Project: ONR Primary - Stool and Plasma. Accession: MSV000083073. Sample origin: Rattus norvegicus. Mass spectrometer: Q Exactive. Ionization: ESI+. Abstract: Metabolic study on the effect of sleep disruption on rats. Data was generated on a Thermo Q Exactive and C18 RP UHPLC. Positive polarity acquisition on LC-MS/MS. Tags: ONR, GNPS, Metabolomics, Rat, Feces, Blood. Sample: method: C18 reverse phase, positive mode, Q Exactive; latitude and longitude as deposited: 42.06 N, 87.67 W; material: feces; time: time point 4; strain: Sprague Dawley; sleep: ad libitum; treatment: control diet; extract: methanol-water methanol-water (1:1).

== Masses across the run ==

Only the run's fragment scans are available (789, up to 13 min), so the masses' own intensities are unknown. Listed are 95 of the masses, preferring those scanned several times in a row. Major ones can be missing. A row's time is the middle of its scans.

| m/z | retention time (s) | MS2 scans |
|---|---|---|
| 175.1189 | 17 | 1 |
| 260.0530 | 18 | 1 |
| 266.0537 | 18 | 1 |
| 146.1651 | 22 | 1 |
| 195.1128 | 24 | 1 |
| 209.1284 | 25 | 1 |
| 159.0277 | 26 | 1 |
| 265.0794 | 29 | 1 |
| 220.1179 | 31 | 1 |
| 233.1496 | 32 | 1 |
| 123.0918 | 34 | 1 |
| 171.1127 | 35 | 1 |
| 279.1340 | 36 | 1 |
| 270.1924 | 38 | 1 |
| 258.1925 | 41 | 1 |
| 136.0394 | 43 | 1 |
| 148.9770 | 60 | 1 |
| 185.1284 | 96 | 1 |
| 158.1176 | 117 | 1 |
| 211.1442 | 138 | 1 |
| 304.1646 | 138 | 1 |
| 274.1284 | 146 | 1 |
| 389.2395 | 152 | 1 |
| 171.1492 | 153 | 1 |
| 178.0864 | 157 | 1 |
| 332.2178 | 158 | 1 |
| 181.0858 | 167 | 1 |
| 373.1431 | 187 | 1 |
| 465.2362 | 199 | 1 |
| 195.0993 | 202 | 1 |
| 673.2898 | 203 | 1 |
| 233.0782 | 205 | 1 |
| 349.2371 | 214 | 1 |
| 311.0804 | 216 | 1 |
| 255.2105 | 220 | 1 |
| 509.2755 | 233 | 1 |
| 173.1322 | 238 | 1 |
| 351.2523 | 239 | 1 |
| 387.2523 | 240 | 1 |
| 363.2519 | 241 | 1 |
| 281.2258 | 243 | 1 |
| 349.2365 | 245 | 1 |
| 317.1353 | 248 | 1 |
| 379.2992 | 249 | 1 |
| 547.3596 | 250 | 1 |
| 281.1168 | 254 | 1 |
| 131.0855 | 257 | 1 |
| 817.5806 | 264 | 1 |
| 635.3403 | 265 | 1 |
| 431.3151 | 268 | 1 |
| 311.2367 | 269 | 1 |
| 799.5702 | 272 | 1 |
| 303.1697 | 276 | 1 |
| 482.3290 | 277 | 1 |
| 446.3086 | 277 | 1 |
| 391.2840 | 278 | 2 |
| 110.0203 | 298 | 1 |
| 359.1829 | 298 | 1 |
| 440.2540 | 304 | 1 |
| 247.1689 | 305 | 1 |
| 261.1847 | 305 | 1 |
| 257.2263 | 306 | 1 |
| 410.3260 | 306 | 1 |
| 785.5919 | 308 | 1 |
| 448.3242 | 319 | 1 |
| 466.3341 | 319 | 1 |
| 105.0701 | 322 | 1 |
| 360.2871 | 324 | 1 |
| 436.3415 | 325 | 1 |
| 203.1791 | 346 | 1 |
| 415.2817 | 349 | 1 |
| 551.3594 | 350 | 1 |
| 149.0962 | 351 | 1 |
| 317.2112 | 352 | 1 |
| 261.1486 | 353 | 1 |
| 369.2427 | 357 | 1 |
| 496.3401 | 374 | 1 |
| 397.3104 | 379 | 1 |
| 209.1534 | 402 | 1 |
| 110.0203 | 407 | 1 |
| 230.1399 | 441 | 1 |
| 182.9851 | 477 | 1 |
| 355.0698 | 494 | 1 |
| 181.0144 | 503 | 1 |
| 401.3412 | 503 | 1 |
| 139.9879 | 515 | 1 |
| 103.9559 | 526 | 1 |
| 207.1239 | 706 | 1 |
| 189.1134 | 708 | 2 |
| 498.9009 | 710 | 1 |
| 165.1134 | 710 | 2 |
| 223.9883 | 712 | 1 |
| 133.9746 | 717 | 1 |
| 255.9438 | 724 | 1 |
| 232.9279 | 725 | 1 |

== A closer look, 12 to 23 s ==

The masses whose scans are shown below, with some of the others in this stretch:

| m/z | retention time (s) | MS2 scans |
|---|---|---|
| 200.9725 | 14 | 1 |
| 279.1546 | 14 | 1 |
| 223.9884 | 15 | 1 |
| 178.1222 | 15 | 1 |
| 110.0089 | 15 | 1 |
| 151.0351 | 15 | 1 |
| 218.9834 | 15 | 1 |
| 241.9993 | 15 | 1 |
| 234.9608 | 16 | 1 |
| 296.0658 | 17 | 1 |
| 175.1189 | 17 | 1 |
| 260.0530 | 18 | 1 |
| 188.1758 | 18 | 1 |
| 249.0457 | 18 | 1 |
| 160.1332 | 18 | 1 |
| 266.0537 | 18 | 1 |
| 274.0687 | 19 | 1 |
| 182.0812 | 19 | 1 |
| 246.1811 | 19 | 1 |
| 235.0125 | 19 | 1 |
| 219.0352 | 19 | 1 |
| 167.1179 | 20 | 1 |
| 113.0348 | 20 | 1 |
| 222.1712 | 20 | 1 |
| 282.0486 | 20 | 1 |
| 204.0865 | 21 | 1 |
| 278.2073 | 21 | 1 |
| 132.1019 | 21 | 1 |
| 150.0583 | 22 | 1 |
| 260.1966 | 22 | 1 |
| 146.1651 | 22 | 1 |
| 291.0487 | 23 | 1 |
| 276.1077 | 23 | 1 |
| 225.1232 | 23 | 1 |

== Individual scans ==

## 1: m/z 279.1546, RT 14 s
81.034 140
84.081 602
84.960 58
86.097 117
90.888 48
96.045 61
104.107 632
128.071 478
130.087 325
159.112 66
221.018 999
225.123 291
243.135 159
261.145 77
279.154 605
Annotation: Likely formula C11H22N2O6 ([M+H]+, ion C11H23N2O6+). Likely class: Carboxylic acids and derivatives.
Candidates for C11H22N2O6 [M+H]+, with the chance of each: 0.40 NC(CCCCNCC(=O)C(O)C(O)CO)C(=O)O | 0.23 NC(CCCCNCC1(O)OCC(O)C1O)C(=O)O | 0.37 other
Peaks: 81.034 C5H5O+ | 84.081 C5H10N+ | 86.097 C5H12N+ | 96.045 C5H6NO+ | 104.107 C5H14NO+ | 128.071 C6H10NO2+ | 130.087 C6H12NO2+ | 159.112 C7H15N2O2+ | 225.123 C11H17N2O3+ | 243.135 C11H19N2O4+ | 261.145 C11H21N2O5+ | 279.154 C11H23N2O6+ precursor

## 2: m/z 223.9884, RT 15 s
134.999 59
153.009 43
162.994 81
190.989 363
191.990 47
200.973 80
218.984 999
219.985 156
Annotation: Reads as metal adduct ion.

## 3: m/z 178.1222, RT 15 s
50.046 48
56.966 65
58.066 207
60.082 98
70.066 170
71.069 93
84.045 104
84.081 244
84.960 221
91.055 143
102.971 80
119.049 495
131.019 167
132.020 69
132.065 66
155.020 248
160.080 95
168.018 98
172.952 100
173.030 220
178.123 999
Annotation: Tentative composition C11H16NO+.

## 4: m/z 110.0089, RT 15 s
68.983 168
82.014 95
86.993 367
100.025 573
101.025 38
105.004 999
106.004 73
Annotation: Reads as magnesium adduct ion (MgC3H4NO2+).

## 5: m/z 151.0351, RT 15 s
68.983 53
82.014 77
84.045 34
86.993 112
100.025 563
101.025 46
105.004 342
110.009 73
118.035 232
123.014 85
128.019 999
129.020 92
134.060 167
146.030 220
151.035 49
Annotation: Reads as magnesium adduct ion (MgC5H7N2O2+).

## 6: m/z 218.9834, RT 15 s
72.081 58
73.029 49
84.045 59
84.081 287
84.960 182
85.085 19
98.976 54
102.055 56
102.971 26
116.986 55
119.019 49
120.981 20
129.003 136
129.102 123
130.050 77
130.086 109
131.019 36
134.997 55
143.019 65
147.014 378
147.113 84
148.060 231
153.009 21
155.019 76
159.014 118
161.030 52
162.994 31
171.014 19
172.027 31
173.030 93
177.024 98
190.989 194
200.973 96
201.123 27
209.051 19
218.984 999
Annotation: Reads as inorganic or metal-containing ion. This scan alone may not settle the call.

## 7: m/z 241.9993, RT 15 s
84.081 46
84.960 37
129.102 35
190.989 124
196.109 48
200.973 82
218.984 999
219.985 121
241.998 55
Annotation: Reads as inorganic or metal-containing ion.

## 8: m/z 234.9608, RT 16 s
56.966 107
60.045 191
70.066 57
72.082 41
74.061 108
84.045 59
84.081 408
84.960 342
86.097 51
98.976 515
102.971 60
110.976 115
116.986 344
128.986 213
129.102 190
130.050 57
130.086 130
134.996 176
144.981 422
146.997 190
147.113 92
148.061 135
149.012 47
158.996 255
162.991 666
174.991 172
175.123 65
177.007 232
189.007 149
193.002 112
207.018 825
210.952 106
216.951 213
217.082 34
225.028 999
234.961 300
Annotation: Reads as inorganic or metal-containing ion. This scan alone may not settle the call.

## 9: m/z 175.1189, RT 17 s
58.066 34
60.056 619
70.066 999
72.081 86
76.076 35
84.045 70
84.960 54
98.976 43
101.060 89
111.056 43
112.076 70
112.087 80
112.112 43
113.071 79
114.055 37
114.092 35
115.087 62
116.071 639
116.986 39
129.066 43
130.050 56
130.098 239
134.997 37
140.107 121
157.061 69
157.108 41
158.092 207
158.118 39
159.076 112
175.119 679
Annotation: Likely Arginine, NC(N)=NCCCC(N)C(=O)O (C6H14N4O2, [M+H]+). Likely class: Carboxylic acids and derivatives.
Candidates for C6H14N4O2 [M+H]+, with the chance of each: 0.90 Arginine, NC(N)=NCCCC(N)C(=O)O | 0.10 other
Peaks: 70.066 C4H8N+ | 72.081 C4H10N+ | 84.045 C4H6NO+ | 111.056 C5H7N2O+ | 112.087 C5H10N3+ | 113.071 C5H9N2O+ | 115.087 C5H11N2O+ | 116.071 C5H10NO2+ | 129.066 C5H9N2O2+ | 130.098 C5H12N3O+ | 157.108 C6H13N4O+ | 158.092 C6H12N3O2+ | 175.119 C6H15N4O2+ precursor

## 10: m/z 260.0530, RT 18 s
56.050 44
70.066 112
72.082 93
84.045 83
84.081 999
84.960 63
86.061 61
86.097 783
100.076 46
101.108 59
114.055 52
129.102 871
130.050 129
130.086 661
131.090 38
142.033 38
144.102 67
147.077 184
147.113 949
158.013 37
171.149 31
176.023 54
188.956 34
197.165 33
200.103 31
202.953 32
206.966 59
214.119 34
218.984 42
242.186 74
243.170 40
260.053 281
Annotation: Tentative composition C8H15KNO6+. Another ion of the same compound would help confirm this.
Peaks: 56.050 C3H6N+ | 70.066 C4H8N+ | 72.082 C4H10N+ | 84.045 C4H6NO+ | 84.081 C5H10N+ | 86.061 C4H8NO+ | 86.097 C5H12N+ | 100.076 C5H10NO+ | 114.055 C5H8NO2+ | 130.050 C5H8NO3+ | 130.086 C6H12NO2+ | 260.053 C8H15KNO6+ precursor

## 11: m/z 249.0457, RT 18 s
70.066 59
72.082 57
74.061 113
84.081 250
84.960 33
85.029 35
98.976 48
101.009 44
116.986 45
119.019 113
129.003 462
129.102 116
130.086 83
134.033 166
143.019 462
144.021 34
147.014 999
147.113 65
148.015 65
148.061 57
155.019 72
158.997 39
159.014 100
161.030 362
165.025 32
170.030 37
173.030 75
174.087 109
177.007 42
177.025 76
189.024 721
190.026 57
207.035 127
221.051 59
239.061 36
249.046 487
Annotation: Mass differences fit C2H2O to 207.035, C2H4O2 to 189.024.

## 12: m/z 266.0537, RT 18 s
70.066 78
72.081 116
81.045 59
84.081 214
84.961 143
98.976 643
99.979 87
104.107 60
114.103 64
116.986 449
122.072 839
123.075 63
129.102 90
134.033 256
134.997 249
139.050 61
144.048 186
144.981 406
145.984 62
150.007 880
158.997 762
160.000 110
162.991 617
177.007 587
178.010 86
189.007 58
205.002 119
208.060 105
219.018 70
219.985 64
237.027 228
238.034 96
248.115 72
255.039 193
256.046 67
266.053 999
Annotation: Likely formula C9H13N3O4 ([M+K]+, ion C9H13KN3O4+).
Candidates for C9H13N3O4 [M+K]+, with the chance of each: 0.28 Deoxycytidine, N=c1ccn(C2CC(O)C(CO)O2)c(O)n1 | 0.72 other
Peaks: 70.066 C4H8N+ | 72.081 C4H10N+ | 81.045 C4H5N2+ | 84.081 C5H10N+ | 114.103 C5H12N3+ | 116.986 C4H2KN2+ | 122.072 C6H8N3+ | 129.102 C6H13N2O+ | 134.997 C4H4KN2O+ | 139.050 C6H7N2O2+ | 150.007 C4H5KN3O+ | 158.997 C6H4KN2O+ | 162.991 C5H4KN2O2+ | 177.007 C6H6KN2O2+ | 189.007 C7H6KN2O2+ | 205.002 C7H6KN2O3+ | 219.018 C8H8KN2O3+ | 237.027 C8H10KN2O4+ | 266.053 C9H13KN3O4+ precursor

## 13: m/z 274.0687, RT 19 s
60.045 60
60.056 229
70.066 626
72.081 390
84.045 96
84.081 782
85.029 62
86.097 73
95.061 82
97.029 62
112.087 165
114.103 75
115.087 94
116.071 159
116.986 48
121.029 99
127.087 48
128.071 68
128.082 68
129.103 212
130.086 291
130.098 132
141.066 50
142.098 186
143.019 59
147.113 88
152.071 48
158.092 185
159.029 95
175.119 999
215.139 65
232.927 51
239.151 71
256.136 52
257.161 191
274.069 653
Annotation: Tentative composition C9H17KNO6+. Another ion of the same compound would help confirm this.
Peaks: 60.045 C2H6NO+ | 70.066 C4H8N+ | 72.081 C4H10N+ | 84.045 C4H6NO+ | 84.081 C5H10N+ | 85.029 C4H5O2+ | 86.097 C5H12N+ | 97.029 C5H5O2+ | 116.071 C5H10NO2+ | 121.029 C7H5O2+ | 128.071 C6H10NO2+ | 130.086 C6H12NO2+ | 152.071 C8H10NO2+ | 159.029 C6H7O5+ | 274.069 C9H17KNO6+ precursor

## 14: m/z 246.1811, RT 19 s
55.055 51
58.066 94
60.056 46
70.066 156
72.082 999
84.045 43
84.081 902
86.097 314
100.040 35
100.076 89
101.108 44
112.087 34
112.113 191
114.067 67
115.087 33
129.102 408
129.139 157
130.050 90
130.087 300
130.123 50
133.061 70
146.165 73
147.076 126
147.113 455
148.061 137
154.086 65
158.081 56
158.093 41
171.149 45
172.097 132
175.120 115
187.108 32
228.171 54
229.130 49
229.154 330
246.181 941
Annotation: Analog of Lysyl-Isoleucine (CCC(C)C(NC(=O)C(N)CCCCN)C(=O)O); mass difference -14.0157, -CH2. Formula C11H23N3O3, [M+H]+. The link is tentative.
Peaks: 55.055 C4H7+ | 58.066 C3H8N+ | 70.066 C4H8N+ | 72.082 C4H10N+ | 84.045 C4H6NO+ | 84.081 C5H10N+ | 86.097 C5H12N+ | 100.076 C5H10NO+ | 101.108 C5H13N2+ | 115.087 C5H11N2O+ | 129.102 C6H13N2O+ | 130.050 C5H8NO3+ | 130.087 C6H12NO2+ | 133.061 C4H9N2O3+ | 147.076 C5H11N2O3+ | 147.113 C6H15N2O2+ | 228.171 C11H22N3O2+ | 229.154 C11H21N2O3+ | 246.181 C11H24N3O3+ precursor

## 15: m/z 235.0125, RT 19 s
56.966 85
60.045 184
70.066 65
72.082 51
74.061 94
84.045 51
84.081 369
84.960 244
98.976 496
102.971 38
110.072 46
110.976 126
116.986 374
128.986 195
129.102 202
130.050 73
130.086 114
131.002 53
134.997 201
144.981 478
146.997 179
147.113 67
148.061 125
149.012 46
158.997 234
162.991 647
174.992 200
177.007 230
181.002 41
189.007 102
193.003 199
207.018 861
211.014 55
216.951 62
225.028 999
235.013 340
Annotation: Reads as calcium adduct ion (CaC6H11O7+).

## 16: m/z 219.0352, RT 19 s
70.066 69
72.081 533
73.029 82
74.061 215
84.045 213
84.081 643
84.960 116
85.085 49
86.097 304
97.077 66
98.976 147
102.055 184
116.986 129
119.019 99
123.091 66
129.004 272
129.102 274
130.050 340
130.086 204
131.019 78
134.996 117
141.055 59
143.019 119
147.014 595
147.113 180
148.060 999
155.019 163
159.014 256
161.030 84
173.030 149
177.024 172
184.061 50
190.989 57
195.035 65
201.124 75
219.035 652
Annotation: Mass differences fit C2H2O to 177.024, CH2O2 to 173.030, C2H4O2 to 159.014, CH2O2 + H2O to 155.019.

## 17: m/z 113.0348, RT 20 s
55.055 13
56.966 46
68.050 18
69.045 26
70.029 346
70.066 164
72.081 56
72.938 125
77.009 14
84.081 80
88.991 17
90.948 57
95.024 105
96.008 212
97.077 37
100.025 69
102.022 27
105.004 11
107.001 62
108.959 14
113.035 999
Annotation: Likely formula C4H4N2O2 ([M+H]+, ion C4H5N2O2+).

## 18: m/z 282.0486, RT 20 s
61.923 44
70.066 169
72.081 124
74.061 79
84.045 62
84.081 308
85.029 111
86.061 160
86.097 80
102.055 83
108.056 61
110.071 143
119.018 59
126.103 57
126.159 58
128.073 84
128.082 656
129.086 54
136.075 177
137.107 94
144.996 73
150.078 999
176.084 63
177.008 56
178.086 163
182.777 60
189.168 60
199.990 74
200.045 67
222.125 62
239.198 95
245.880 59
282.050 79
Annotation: By mass alone: 150.078 C6H8N5+, 128.082 C5H10N3O+, 126.103 C6H12N3+, 110.071 C5H8N3+, 102.055 C4H8NO2+, 86.061 C4H8NO+, 85.029 C4H5O2+, 84.045 C4H6NO+, 74.061 C3H8NO+, 72.081 C4H10N+, 70.066 C4H8N+. Often a marker: 70.066 (proline immonium); isomers are possible.

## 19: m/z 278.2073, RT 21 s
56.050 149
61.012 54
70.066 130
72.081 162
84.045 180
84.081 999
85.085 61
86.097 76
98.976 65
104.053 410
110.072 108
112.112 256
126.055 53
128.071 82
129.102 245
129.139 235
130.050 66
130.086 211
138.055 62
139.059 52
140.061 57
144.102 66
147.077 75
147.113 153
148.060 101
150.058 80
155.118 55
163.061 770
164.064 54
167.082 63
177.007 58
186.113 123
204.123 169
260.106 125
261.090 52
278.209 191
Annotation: Tentative composition C12H28N3O4+.
Candidates for C12H27N3O4 [M+H]+, with the chance of each: 0.07 NCCCNCCCCNCC(=O)C(O)C(O)CO (in silico) | 0.05 NCCCNCCCCNC(=O)CC(O)C(O)CO (in silico) | 0.88 other
Peaks: 56.050 C3H6N+ | 70.066 C4H8N+ | 72.081 C4H10N+ | 84.045 C4H6NO+ | 84.081 C5H10N+ | 86.097 C5H12N+ | 110.072 C5H8N3+ | 112.112 C7H14N+ | 126.055 C6H8NO2+ | 128.071 C6H10NO2+ | 129.102 C6H13N2O+ | 129.139 C7H17N2+ | 130.050 C5H8NO3+ | 130.086 C6H12NO2+ | 138.055 C7H8NO2+ | 144.102 C7H14NO2+ | 147.077 C5H11N2O3+ | 147.113 C6H15N2O2+ | 148.060 C5H10NO4+ | 186.113 C9H16NO3+ | 204.123 C9H18NO4+ | 278.209 C12H28N3O4+ precursor

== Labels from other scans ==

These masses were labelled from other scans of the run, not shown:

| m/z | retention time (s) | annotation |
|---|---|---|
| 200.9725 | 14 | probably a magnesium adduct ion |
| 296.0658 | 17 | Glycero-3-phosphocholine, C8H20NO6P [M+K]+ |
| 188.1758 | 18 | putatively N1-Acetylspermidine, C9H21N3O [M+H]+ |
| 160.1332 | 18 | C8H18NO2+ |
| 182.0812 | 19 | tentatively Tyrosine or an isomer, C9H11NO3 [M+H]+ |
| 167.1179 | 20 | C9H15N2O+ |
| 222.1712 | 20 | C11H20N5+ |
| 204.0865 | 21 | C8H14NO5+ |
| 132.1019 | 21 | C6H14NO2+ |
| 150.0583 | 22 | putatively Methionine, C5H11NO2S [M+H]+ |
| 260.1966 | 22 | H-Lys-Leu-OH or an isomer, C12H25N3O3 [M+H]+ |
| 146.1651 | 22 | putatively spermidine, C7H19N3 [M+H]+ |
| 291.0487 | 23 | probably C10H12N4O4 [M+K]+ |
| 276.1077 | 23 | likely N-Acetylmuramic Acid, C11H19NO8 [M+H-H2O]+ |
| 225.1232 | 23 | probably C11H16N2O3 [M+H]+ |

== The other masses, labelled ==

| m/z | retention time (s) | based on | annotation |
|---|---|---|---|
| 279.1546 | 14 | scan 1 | probably C11H22N2O6 [M+H]+ |
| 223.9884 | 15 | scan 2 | probably a metal adduct ion |
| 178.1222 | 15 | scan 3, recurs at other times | tentatively C11H16NO+ (perhaps background, or a peak's tail) |
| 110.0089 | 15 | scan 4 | probably a magnesium adduct ion |
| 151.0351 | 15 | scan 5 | probably a magnesium adduct ion |
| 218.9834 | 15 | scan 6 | probably an inorganic or metal-containing ion |
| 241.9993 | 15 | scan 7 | probably an inorganic or metal-containing ion |
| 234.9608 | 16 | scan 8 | probably an inorganic or metal-containing ion |
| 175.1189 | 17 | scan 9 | likely Arginine, C6H14N4O2 [M+H]+ |
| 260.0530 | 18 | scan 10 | tentatively C8H15KNO6+ |
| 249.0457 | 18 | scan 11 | unlabelled |
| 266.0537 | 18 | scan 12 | probably C9H13N3O4 [M+K]+ |
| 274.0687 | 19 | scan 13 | tentatively C9H17KNO6+ |
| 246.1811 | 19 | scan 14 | probably C11H23N3O3 [M+H]+ |
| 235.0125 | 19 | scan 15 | probably a calcium adduct ion |
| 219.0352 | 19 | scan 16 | unlabelled |
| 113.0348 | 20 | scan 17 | probably C4H4N2O2 [M+H]+ |
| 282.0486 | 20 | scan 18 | unlabelled |
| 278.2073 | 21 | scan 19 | tentatively C12H28N3O4+ |